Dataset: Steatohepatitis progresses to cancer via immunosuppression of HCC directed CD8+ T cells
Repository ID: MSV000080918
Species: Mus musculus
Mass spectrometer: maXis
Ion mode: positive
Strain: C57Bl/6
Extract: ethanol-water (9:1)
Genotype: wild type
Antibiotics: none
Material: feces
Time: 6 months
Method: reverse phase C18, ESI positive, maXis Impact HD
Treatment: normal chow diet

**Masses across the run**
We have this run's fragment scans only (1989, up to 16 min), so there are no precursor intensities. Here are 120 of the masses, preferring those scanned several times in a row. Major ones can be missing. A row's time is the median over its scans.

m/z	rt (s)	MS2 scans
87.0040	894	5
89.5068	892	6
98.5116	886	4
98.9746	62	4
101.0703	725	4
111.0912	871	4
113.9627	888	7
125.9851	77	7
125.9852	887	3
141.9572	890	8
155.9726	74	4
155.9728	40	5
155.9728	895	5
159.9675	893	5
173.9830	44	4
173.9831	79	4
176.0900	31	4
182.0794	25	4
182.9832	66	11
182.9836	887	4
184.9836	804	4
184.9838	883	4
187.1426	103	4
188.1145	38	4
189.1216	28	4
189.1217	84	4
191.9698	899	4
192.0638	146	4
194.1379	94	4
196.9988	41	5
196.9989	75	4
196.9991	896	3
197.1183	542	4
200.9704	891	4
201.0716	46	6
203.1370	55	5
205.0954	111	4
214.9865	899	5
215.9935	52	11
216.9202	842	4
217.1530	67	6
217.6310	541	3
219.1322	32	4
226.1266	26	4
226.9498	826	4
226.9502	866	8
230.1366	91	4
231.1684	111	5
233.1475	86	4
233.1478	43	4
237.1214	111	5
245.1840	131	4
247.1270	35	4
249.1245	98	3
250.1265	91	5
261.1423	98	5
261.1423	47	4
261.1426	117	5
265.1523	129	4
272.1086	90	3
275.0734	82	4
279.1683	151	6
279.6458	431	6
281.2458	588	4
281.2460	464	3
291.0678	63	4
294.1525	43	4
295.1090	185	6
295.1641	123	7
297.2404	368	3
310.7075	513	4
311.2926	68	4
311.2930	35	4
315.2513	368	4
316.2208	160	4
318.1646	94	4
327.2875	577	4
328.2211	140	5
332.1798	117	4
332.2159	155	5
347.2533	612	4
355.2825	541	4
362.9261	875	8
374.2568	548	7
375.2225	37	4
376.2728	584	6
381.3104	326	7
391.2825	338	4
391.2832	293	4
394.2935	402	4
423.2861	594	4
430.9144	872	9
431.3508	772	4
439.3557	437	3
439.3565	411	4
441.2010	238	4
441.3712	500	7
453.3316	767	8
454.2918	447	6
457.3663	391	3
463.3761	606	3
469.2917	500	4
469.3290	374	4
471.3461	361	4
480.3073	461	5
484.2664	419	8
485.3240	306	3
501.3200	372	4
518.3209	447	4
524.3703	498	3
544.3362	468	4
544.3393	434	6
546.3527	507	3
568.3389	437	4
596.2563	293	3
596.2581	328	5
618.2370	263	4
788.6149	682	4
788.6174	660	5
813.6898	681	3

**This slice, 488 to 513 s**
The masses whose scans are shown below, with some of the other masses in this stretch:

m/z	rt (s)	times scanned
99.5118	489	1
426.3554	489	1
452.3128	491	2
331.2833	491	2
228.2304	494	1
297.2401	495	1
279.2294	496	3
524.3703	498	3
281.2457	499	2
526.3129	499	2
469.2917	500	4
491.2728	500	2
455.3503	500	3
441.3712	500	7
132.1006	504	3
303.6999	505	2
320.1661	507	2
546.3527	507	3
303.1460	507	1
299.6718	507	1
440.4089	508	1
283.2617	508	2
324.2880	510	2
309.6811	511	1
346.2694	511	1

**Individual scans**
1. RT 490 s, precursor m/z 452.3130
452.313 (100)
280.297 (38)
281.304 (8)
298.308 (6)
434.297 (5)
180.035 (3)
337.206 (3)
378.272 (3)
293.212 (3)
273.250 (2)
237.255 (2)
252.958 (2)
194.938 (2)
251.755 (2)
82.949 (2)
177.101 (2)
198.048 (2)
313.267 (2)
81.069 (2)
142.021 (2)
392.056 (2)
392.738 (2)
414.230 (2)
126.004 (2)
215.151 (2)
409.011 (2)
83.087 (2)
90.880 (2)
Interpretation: A weak lead: LPE O-17:1, C22H46NO6P, [M+H]+. A better scan would help confirm this.
Annotated peaks: m/z 452.313 precursor; m/z 434.297 C22H45NO5P+ loss of H2O; m/z 378.272 C19H41NO4P+ loss of C3H6O2; m/z 298.308 C19H40NO+; m/z 280.297 C19H38N+; m/z 237.255 C17H33+; m/z 81.069 C6H9+

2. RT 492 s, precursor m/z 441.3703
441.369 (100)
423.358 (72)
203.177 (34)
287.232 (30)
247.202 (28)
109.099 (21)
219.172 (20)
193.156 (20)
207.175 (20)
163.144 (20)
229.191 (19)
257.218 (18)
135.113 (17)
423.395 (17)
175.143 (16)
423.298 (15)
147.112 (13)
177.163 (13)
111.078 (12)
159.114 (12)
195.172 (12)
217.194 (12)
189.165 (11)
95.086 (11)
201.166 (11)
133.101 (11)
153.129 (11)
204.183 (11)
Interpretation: The ion is C30H49O2+.
Annotated peaks: m/z 441.369 precursor; m/z 423.358 C30H47O+ loss of H2O; m/z 287.232 C20H31O+; m/z 247.202 C17H27O+; m/z 229.191 C17H25+; m/z 219.172 C15H23O+; m/z 217.194 C16H25+; m/z 207.175 C14H23O+; m/z 203.177 C15H23+; m/z 195.172 C13H23O+; m/z 193.156 C13H21O+; m/z 177.163 C13H21+; m/z 159.114 C12H15+; m/z 133.101 C10H13+; m/z 111.078 C7H11O+; m/z 109.099 C8H13+; m/z 95.086 C7H11+

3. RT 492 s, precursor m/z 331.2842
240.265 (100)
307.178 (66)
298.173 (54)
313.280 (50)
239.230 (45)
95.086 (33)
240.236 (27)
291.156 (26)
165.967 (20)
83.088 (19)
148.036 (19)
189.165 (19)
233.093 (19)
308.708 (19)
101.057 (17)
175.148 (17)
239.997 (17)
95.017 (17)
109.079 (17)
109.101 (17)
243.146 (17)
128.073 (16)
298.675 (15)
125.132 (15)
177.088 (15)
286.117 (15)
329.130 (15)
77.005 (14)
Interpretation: Tentative composition C19H39O4+. A better scan would help confirm this. Much of the strong signal is not assigned to this ion.

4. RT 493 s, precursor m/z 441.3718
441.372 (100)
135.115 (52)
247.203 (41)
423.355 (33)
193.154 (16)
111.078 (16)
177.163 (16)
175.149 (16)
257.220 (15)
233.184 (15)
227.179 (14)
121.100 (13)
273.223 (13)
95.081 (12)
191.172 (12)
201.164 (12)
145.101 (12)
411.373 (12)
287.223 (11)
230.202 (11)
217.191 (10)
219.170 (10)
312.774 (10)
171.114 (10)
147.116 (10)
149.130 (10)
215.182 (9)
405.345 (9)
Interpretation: Tentative composition C30H49O2+.
Candidates for C30H48O2 [M+H]+, with the chance of each: Betulinaldehyde, C=C(C)C1CCC2(C=O)CCC3(C)C(CCC4C5(C)CCC(O)C(C)(C)C5CCC43C)C12 0.07; betulone, C=C(C)C1CCC2(CO)CCC3(C)C(CCC4C5(C)CCC(=O)C(C)(C)C5CCC43C)C12 0.06; C=C(C)C1CCC2(C)C(=O)CC3(C)C(CCC4C5(C)CCC(O)C(C)(C)C5CCC43C)C12 0.06; not listed 0.81
Annotated peaks: m/z 441.372 precursor; m/z 423.355 C30H47O+ loss of H2O; m/z 405.345 C30H45+ loss of 2 H2O; m/z 247.203 C17H27O+; m/z 227.179 C17H23+; m/z 201.164 C15H21+; m/z 177.163 C13H21+; m/z 171.114 C13H15+; m/z 149.130 C11H17+; m/z 147.116 C11H15+; m/z 145.101 C11H13+; m/z 135.115 C10H15+; m/z 121.100 C9H13+; m/z 111.078 C7H11O+

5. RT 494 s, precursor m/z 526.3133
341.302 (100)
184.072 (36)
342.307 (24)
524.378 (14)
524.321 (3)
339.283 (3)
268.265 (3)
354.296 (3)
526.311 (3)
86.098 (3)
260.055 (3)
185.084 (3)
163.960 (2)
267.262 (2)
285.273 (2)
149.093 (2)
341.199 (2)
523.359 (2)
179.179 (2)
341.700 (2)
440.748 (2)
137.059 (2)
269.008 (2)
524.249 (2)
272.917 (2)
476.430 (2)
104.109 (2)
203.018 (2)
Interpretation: A weak lead: LPS 18:0, C24H48NO9P, [M+H]+.
Annotated peaks: m/z 526.311 precursor; m/z 341.302 C21H41O3+; m/z 184.072 C5H15NO4P+

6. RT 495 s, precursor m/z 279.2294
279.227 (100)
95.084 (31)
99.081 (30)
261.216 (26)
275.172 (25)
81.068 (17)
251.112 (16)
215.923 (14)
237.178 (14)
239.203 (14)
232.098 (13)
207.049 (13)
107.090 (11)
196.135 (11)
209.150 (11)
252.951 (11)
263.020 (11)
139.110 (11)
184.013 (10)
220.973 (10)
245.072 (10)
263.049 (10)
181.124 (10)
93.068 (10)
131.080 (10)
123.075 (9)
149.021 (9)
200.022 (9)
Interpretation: Tentative composition C18H31O2+.

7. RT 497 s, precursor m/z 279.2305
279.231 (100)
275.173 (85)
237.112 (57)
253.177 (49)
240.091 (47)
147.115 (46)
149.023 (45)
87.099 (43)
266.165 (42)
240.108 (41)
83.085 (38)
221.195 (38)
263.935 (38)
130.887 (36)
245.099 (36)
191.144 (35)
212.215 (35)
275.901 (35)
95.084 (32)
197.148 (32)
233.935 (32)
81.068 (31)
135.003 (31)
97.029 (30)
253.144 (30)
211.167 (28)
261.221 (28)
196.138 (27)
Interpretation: The ion is C18H31O2+. A better scan would help confirm this. Much of the strong signal is not assigned to this ion.

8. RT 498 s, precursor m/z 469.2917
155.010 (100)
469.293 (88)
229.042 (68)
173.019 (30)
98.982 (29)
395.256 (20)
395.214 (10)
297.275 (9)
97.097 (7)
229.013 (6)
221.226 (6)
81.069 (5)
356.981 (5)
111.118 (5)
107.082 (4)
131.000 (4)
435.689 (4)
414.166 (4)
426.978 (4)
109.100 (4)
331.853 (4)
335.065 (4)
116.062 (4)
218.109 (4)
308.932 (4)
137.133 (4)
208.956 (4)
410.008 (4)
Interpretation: Likely the lipid LPG O-16:1 (C22H45O8P, [M+H]+).
Annotated peaks: m/z 469.293 precursor; m/z 395.256 C19H40O6P+ loss of C3H6O2; m/z 395.214 C18H36O7P+ loss of C4H10O; m/z 297.275 C19H37O2+; m/z 221.226 C16H29+; m/z 173.019 C3H10O6P+; m/z 109.100 C8H13+; m/z 98.982 H4O4P+; m/z 81.069 C6H9+

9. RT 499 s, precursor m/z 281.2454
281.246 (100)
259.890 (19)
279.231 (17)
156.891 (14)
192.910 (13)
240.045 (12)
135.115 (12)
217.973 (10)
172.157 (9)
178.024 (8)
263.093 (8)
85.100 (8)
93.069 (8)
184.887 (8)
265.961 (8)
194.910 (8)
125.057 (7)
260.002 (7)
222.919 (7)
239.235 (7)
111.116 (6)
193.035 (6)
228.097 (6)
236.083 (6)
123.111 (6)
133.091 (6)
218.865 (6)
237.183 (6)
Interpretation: Tentative composition C18H33O2+. A better scan would help confirm this.

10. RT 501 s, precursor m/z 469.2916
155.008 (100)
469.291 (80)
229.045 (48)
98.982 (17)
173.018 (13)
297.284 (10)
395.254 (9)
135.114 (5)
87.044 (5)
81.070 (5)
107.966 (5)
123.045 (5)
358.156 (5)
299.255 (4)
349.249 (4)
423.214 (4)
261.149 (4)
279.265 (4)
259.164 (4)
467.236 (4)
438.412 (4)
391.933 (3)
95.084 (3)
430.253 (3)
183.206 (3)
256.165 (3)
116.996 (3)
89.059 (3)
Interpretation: A weak lead: LPG O-16:1, C22H45O8P, [M+H]+.
Annotated peaks: m/z 469.291 precursor; m/z 395.254 C19H40O6P+ loss of C3H6O2; m/z 349.249 C18H38O4P+; m/z 299.255 C18H35O3+; m/z 229.045 C6H14O7P+; m/z 173.018 C3H10O6P+; m/z 155.008 C3H8O5P+; m/z 135.114 C10H15+; m/z 98.982 H4O4P+; m/z 87.044 C4H7O2+; m/z 81.070 C6H9+

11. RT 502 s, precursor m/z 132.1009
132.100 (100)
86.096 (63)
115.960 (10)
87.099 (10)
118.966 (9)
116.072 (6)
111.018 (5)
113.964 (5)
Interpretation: Tentatively Leucine, CC(C)CC(N)C(=O)O or a related isomer (C6H13NO2, [M+H]+). A better scan would help confirm this.
Annotated peaks: m/z 132.100 precursor; m/z 86.096 C5H12N+ loss of CH2O2

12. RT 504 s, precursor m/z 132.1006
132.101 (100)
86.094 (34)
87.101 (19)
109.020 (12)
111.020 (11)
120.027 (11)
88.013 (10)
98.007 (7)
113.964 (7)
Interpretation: The ion is C6H14NO2+.

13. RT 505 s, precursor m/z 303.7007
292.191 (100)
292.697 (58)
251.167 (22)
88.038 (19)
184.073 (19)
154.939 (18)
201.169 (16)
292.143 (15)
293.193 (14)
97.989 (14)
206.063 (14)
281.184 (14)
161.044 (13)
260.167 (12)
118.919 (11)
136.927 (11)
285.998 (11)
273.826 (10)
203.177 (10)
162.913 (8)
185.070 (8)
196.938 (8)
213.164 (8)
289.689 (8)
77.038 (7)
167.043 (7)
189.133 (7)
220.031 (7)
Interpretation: Small ions: 88.038 C3H6NO2+. Formula: undetermined. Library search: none.

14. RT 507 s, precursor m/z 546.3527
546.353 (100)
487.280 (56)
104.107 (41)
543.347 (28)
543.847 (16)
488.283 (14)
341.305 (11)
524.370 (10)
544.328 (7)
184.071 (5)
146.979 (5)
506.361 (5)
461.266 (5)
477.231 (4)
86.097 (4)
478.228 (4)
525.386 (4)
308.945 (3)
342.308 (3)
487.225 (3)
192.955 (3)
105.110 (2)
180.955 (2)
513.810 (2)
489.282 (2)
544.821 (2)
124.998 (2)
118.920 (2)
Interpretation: A weak lead: LPC 18:0, C26H54NO7P, [M+Na]+.
Annotated peaks: m/z 546.353 precursor; m/z 506.361 C26H53NO6P+ loss of HNaO; m/z 487.280 C23H45NaO7P+ loss of C3H9N; m/z 341.305 C21H41O3+; m/z 146.979 C2H5NaO4P+; m/z 104.107 C5H14NO+; m/z 86.097 C5H12N+

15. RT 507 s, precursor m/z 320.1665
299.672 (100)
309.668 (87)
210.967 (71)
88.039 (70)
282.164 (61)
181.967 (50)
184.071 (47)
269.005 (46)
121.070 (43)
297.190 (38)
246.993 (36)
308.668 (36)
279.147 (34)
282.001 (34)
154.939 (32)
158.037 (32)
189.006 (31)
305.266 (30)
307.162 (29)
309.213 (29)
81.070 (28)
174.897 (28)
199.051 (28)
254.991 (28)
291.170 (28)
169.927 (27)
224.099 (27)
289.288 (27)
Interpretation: Small ions: 88.039 C3H6NO2+, 81.070 C6H9+. Formula: undetermined. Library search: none.

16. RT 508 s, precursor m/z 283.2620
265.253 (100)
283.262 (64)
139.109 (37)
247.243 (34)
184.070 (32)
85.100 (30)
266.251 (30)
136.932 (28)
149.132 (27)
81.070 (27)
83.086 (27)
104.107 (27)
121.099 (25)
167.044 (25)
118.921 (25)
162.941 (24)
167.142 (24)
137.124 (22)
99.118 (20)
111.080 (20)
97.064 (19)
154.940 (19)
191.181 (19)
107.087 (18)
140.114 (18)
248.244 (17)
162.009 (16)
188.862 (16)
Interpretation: Small ions: 99.118 C7H15+, 85.100 C6H13+, 83.086 C6H11+, 81.070 C6H9+. Formula: undetermined. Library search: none.

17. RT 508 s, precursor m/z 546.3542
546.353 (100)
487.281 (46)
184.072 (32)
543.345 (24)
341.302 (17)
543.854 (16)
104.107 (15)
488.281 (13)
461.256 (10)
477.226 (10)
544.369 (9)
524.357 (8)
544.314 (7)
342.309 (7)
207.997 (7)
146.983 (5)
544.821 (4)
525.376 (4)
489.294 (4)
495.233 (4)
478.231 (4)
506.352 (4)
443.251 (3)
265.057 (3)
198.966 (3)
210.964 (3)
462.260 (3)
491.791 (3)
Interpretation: A weak lead: LPC 18:0, C26H54NO7P, [M+Na]+.
Annotated peaks: m/z 546.353 precursor; m/z 489.294 C23H47NaO7P+ loss of C3H7N; m/z 487.281 C23H45NaO7P+ loss of C3H9N; m/z 461.256 C21H43NaO7P+ loss of C5H11N; m/z 443.251 C21H41NaO6P+; m/z 341.302 C21H41O3+; m/z 146.983 C4H4O4P+; m/z 104.107 C5H14NO+

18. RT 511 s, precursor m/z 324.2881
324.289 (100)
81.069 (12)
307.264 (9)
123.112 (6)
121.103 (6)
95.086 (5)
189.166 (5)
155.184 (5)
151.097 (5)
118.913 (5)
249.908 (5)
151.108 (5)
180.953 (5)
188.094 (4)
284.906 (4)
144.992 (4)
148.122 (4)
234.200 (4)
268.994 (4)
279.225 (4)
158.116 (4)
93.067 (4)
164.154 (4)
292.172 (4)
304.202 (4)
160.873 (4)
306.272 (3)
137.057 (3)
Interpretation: Tentative composition C20H38NO2+.

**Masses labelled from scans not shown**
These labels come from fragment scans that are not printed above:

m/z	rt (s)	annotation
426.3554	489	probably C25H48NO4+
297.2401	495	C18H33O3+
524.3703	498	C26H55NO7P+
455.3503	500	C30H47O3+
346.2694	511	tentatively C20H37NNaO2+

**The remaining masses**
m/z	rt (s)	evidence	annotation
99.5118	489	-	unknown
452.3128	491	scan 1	tentatively LPE O-17:1, C22H46NO6P [M+H]+
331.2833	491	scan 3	tentatively C19H39O4+ (the spectrum may be mixed)
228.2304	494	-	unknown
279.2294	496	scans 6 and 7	tentatively C18H31O2+
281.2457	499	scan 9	tentatively C18H33O2+
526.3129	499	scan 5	tentatively LPS 18:0, C24H48NO9P [M+H]+
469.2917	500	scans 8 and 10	likely LPG O-16:1, C22H45O8P [M+H]+
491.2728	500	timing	probably [M+Na]+ of the molecule that gives 469.2917 (likely LPG O-16:1)
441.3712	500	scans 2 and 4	C30H49O2+
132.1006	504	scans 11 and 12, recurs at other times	tentatively Leucine or an isomer, C6H13NO2 [M+H]+ (perhaps background, or a peak's tail)
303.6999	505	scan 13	unknown
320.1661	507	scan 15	unknown
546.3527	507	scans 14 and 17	tentatively LPC 18:0, C26H54NO7P [M+Na]+
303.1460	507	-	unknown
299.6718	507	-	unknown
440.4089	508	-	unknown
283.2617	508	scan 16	unknown
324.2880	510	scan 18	tentatively C20H38NO2+
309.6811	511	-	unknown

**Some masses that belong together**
- At 500 s, 2 masses probably come from one molecule, likely LPG O-16:1 (C22H45O8P): 469.2917 [M+H]+ and 491.2728 [M+Na]+.